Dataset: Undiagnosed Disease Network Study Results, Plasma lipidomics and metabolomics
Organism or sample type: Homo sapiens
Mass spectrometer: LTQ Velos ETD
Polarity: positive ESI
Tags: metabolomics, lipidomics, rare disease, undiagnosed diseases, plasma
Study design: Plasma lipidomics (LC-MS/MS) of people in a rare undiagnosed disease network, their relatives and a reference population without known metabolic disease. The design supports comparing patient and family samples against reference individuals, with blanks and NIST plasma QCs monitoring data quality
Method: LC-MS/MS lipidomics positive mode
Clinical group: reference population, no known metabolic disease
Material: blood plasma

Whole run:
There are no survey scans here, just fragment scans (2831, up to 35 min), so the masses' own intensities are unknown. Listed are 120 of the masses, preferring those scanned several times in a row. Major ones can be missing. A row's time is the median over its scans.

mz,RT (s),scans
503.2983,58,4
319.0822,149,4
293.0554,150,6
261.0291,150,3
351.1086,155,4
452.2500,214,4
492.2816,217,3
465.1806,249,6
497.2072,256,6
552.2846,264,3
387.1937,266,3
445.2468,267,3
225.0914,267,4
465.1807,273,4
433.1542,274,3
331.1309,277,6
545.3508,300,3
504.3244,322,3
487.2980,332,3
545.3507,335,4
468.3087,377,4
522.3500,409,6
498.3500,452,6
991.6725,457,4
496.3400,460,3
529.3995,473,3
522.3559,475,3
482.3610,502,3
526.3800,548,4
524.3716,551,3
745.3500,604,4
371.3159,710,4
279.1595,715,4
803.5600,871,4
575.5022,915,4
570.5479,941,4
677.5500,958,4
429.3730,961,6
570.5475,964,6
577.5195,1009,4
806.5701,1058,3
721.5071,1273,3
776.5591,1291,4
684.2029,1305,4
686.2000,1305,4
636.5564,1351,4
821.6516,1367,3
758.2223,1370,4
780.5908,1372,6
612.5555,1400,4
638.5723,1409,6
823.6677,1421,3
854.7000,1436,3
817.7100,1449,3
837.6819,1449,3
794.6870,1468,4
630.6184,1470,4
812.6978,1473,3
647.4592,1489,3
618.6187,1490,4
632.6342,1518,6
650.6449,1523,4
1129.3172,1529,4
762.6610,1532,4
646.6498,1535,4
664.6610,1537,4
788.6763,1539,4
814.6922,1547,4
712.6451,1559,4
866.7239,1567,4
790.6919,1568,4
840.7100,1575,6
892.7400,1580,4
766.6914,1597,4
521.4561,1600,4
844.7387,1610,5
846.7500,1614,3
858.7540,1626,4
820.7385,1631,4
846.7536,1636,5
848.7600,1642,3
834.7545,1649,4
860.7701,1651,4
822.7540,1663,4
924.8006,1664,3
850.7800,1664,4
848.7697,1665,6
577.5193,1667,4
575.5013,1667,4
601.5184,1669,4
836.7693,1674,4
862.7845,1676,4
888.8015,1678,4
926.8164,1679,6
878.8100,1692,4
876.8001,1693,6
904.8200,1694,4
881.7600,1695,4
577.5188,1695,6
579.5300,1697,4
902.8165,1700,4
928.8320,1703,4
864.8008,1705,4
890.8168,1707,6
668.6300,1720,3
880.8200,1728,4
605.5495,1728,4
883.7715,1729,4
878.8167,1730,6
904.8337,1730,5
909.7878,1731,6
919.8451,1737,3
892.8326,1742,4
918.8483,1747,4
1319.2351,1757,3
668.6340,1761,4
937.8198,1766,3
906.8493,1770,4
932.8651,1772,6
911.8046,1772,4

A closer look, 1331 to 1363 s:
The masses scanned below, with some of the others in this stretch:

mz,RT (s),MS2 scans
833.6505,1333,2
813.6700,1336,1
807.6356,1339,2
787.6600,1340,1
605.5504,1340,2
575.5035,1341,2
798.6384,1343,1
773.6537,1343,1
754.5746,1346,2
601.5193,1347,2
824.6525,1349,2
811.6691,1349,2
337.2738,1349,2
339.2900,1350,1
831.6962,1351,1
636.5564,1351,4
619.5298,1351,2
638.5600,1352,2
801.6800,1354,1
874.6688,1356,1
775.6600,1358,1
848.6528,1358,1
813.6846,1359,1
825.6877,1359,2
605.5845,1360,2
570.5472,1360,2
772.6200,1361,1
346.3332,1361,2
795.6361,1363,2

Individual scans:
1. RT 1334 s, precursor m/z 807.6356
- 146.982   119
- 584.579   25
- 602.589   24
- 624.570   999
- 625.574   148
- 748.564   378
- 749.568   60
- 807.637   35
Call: A weak lead: SM 40:2;O2, C45H89N2O6P, [M+Na]+. Estimated probability 0.50.
Peaks: 807.637 C45H89N2NaO6P+ precursor; 748.564 C42H80NNaO6P+ loss of C3H9N; 146.982 C2H5NaO4P+

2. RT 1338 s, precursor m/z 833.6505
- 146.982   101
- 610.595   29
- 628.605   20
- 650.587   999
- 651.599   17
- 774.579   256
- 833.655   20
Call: C47H91N2NaO6P+; most likely C47H91N2O6P as [M+Na]+. No structure assigned. Estimated probability 0.99. Class: Sphingolipids.
Peaks: 833.655 C47H91N2NaO6P+ precursor; 774.579 C44H82NNaO6P+ loss of C3H9N; 146.982 C2H5NaO4P+

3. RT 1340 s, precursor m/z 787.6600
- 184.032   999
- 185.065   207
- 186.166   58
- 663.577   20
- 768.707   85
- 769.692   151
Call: A weak lead: SM 40:2;O2, C45H89N2O6P, [M+H]+. The selected precursor is its M+2 isotope peak. Estimated probability 0.63.

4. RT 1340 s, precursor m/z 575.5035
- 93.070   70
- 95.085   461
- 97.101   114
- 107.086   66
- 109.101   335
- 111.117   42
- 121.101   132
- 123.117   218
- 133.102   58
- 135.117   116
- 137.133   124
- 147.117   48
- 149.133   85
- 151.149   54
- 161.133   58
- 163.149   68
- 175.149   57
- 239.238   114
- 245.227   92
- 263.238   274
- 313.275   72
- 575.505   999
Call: The ion is C37H67O4+. Estimated probability 0.99.
Peaks: 575.505 C37H67O4+ precursor; 313.275 C19H37O3+; 263.238 C18H31O+; 245.227 C18H29+; 239.238 C16H31O+; 175.149 C13H19+; 163.149 C12H19+; 161.133 C12H17+; 151.149 C11H19+; 149.133 C11H17+; 147.117 C11H15+; 137.133 C10H17+; 135.117 C10H15+; 133.102 C10H13+; 123.117 C9H15+; 121.101 C9H13+; 111.117 C8H15+; 109.101 C8H13+; 107.086 C8H11+; 97.101 C7H13+; 95.085 C7H11+; 93.070 C7H9+

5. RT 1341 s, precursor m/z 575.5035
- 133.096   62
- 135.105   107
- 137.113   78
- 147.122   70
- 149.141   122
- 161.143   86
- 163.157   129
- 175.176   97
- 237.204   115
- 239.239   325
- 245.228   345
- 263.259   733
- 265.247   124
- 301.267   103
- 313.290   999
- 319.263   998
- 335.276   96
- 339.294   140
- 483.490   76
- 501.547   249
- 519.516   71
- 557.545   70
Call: Best ion formula, uncertain: C37H67O4+. Estimated probability 0.84.
Peaks: 519.516 C35H67O2+ loss of C2O2; 319.263 C21H35O2+; 313.290 C23H37+; 245.228 C18H29+

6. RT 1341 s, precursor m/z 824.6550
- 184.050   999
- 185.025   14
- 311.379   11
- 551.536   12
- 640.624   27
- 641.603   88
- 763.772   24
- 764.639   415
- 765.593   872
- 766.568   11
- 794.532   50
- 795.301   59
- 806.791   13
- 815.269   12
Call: The ion is C48H91NO7P+. A better scan would help confirm this.

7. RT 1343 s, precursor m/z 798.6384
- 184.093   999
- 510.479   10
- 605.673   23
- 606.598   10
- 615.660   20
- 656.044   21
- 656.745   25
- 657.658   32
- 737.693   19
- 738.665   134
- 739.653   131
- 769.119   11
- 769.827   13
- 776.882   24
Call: The ion is C46H89NO7P+. A better scan would help confirm this.

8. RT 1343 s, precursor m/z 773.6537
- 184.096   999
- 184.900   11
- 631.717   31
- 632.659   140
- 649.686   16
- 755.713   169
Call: A weak lead: SM 39:1;O2, C44H89N2O6P, [M+H]+. Estimated probability 0.59.
Peaks: 184.096 C9H14NO3+

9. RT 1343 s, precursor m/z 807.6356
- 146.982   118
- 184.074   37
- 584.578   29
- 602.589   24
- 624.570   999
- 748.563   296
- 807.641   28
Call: A weak lead: SM 40:2;O2, C45H89N2O6P, [M+Na]+. Estimated probability 0.51.
Peaks: 807.641 C45H89N2NaO6P+ precursor; 748.563 C42H80NNaO6P+ loss of C3H9N; 146.982 C2H5NaO4P+

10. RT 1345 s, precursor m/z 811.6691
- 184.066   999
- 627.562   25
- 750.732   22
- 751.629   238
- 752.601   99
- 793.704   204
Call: A weak lead: SM 42:3;O2, C47H91N2O6P, [M+H]+. Estimated probability 0.70.

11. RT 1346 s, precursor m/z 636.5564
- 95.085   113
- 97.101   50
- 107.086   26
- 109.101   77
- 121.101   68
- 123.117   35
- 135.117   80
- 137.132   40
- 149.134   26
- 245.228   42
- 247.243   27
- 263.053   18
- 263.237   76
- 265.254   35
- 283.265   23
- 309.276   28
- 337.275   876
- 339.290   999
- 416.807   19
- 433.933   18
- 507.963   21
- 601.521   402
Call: DG 18:1_18:2, C39H70O5, [M+NH4]+; diacylglycerol by its class-specific fragments.
Peaks: 601.521 C39H69O4+ loss of H2O + NH3; 339.290 C21H39O3+; 337.275 C21H37O3+; 263.237 C18H31O+; 245.228 C18H29+; 135.117 C10H15+; 121.101 C9H13+; 109.101 C8H13+; 97.101 C7H13+; 95.085 C7H11+

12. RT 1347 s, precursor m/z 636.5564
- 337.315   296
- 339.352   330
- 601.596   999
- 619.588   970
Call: Likely inorganic or metal-containing ion. Estimated probability 0.80.

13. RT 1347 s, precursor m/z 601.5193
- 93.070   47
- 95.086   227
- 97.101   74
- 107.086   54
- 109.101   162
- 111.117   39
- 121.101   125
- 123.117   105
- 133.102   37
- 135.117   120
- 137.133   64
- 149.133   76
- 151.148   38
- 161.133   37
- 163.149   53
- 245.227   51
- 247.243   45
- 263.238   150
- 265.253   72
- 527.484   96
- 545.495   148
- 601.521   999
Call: Comes out with scan 11, and together they fit one molecule, C39H70O5, as [M+NH4]+ there and [M+H-H2O]+ here. So this ion is probably C39H69O4+.
Peaks: 601.521 C39H69O4+ precursor; 545.495 C36H65O3+ loss of C3H4O; 527.484 C36H63O2+ loss of C3H6O2; 265.253 C18H33O+; 263.238 C18H31O+; 247.243 C18H31+; 245.227 C18H29+; 163.149 C12H19+; 161.133 C12H17+; 151.148 C11H19+; 149.133 C11H17+; 137.133 C10H17+; 135.117 C10H15+; 133.102 C10H13+; 123.117 C9H15+; 121.101 C9H13+; 111.117 C8H15+; 109.101 C8H13+; 107.086 C8H11+; 97.101 C7H13+; 95.086 C7H11+; 93.070 C7H9+

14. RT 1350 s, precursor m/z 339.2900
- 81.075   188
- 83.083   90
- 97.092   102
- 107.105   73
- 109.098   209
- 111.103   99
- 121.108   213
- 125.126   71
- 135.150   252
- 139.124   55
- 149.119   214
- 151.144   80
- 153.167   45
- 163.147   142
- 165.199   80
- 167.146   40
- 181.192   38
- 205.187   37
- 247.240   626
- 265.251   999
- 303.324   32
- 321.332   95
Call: C21H39O3+; most likely C21H38O3 as [M+H]+. No structure assigned.

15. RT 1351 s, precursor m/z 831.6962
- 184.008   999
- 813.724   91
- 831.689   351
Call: Likely the lipid SM 42:1;O3 (C47H95N2O7P, [M+H]+). A better scan would help confirm this. Estimated probability 0.73.

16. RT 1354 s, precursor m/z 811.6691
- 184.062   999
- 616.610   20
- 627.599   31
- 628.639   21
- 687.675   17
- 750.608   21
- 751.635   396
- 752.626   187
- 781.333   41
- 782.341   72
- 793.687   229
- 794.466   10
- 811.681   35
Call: Best ion formula, uncertain: C47H92N2O6P+. A better scan would help confirm this.

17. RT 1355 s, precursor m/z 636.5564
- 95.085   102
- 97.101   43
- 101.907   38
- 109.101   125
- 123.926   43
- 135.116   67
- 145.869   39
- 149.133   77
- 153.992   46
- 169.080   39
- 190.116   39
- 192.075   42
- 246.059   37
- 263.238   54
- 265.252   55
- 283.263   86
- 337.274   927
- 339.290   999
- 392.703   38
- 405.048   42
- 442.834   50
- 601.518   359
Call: Lipid: DG 18:1_18:2 (C39H70O5, [M+NH4]+).
Peaks: 601.518 C39H69O4+ loss of H2O + NH3; 339.290 C21H39O3+; 337.274 C21H37O3+; 283.263 C18H35O2+; 265.252 C18H33O+; 263.238 C18H31O+; 149.133 C11H17+; 135.116 C10H15+; 109.101 C8H13+; 97.101 C7H13+; 95.085 C7H11+

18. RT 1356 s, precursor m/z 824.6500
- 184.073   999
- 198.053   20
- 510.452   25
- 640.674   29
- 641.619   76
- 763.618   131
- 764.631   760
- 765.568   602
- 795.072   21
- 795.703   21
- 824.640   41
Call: Level 3: PC O-40:4 | C48H90NO7P | [M+H]+.
Peaks: 764.631 C46H87NO5P+ loss of C2H4O2; 184.073 C5H15NO4P+

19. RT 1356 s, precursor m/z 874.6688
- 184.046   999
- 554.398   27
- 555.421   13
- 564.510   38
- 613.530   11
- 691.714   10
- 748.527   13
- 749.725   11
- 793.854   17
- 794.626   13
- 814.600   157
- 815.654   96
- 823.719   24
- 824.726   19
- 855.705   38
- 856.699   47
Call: Best ion formula, uncertain: C52H93NO7P+. A better scan would help confirm this.

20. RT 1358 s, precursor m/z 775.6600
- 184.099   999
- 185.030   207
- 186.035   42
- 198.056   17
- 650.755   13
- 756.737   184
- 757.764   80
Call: A weak lead: SM 39:1;O2, C44H89N2O6P, [M+H]+. The selected precursor is its M+2 isotope peak. Estimated probability 0.55.

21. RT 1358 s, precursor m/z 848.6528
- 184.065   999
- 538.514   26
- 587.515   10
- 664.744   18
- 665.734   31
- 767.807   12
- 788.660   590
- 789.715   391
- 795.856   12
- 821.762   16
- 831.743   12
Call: Best ion formula, uncertain: C50H91NO7P+. A better scan would help confirm this. Estimated probability 0.71.

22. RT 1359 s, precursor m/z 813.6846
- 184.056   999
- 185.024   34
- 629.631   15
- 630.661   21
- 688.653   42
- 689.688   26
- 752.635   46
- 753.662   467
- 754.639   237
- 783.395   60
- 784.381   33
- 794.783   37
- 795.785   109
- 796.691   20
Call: Best ion formula, uncertain: C47H94N2O6P+. A better scan would help confirm this. Much of the strong signal is not assigned to this ion.

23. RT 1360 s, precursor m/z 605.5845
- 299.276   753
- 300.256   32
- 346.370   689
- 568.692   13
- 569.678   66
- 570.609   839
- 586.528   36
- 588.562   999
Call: Likely inorganic or metal-containing ion. Estimated probability 0.80.

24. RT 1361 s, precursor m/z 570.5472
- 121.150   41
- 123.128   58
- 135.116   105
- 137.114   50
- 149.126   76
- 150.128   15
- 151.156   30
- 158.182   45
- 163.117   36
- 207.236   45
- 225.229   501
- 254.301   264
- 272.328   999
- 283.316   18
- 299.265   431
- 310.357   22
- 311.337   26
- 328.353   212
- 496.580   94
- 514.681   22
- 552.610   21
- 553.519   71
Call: Best ion formula, uncertain: C35H72NO4+. A better scan would help confirm this.

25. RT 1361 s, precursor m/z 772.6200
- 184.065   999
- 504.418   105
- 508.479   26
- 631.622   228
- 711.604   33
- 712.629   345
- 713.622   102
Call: A weak lead: PC O-36:2, C44H86NO7P, [M+H]+. A better scan would help confirm this. Estimated probability 0.68.
Peaks: 713.622 C43H86O5P+ loss of CHNO2; 504.418 C28H59NO4P+

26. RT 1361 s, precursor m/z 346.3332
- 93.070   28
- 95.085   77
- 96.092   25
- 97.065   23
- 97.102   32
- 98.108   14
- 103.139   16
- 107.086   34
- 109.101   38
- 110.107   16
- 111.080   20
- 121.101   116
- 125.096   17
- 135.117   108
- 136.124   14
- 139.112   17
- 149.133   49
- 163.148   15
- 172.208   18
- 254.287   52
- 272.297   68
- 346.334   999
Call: Small ions: 139.112 C9H15O+, 135.117 C10H15+, 125.096 C8H13O+, 121.101 C9H13+, 109.101 C8H13+, 107.086 C8H11+, 97.102 C7H13+, 95.085 C7H11+, 93.070 C7H9+. Tentative formulas, best first: C20H44NO3+ 0.22. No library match.

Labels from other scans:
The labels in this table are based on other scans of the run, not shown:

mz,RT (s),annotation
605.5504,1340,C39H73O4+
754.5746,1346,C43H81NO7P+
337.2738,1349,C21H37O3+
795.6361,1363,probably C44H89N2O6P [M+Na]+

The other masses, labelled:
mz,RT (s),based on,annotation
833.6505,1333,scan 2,probably C47H91N2O6P [M+Na]+
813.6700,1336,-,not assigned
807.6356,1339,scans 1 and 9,"tentatively SM 40:2;O2, C45H89N2O6P [M+Na]+"
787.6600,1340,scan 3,perhaps an isotope peak of C45H90N2O6P+
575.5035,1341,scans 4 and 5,C37H67O4+
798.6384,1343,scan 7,probably C46H89NO7P+
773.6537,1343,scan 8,"tentatively SM 39:1;O2, C44H89N2O6P [M+H]+"
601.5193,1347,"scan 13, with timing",probably [M+H-H2O]+ of the molecule that gives 636.5564 (DG 18:1_18:2)
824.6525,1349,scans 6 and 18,"PC O-40:4, C48H90NO7P [M+H]+"
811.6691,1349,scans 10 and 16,"tentatively SM 42:3;O2, C47H91N2O6P [M+H]+"
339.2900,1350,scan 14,probably C21H38O3 [M+H]+
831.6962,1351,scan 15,"likely SM 42:1;O3, C47H95N2O7P [M+H]+"
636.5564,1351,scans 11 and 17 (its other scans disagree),"DG 18:1_18:2, C39H70O5 [M+NH4]+"
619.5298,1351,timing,probably [M+H]+ of the molecule that gives 636.5564 (DG 18:1_18:2)
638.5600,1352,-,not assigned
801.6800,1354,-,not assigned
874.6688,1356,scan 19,tentatively C52H93NO7P+
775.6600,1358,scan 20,perhaps an isotope peak of C44H90N2O6P+
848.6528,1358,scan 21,tentatively C50H91NO7P+
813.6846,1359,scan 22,tentatively C47H94N2O6P+ (the spectrum may be mixed)
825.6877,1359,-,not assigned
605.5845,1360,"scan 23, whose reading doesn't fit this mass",not assigned
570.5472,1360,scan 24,tentatively C35H72NO4+
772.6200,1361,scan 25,"tentatively PC O-36:2, C44H86NO7P [M+H]+"
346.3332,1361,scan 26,not assigned

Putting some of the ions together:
- At 1351 s, 3 masses probably come from one molecule, DG 18:1_18:2 (C39H70O5): 636.5564 [M+NH4]+, 619.5298 [M+H]+ and 601.5193 [M+H-H2O]+.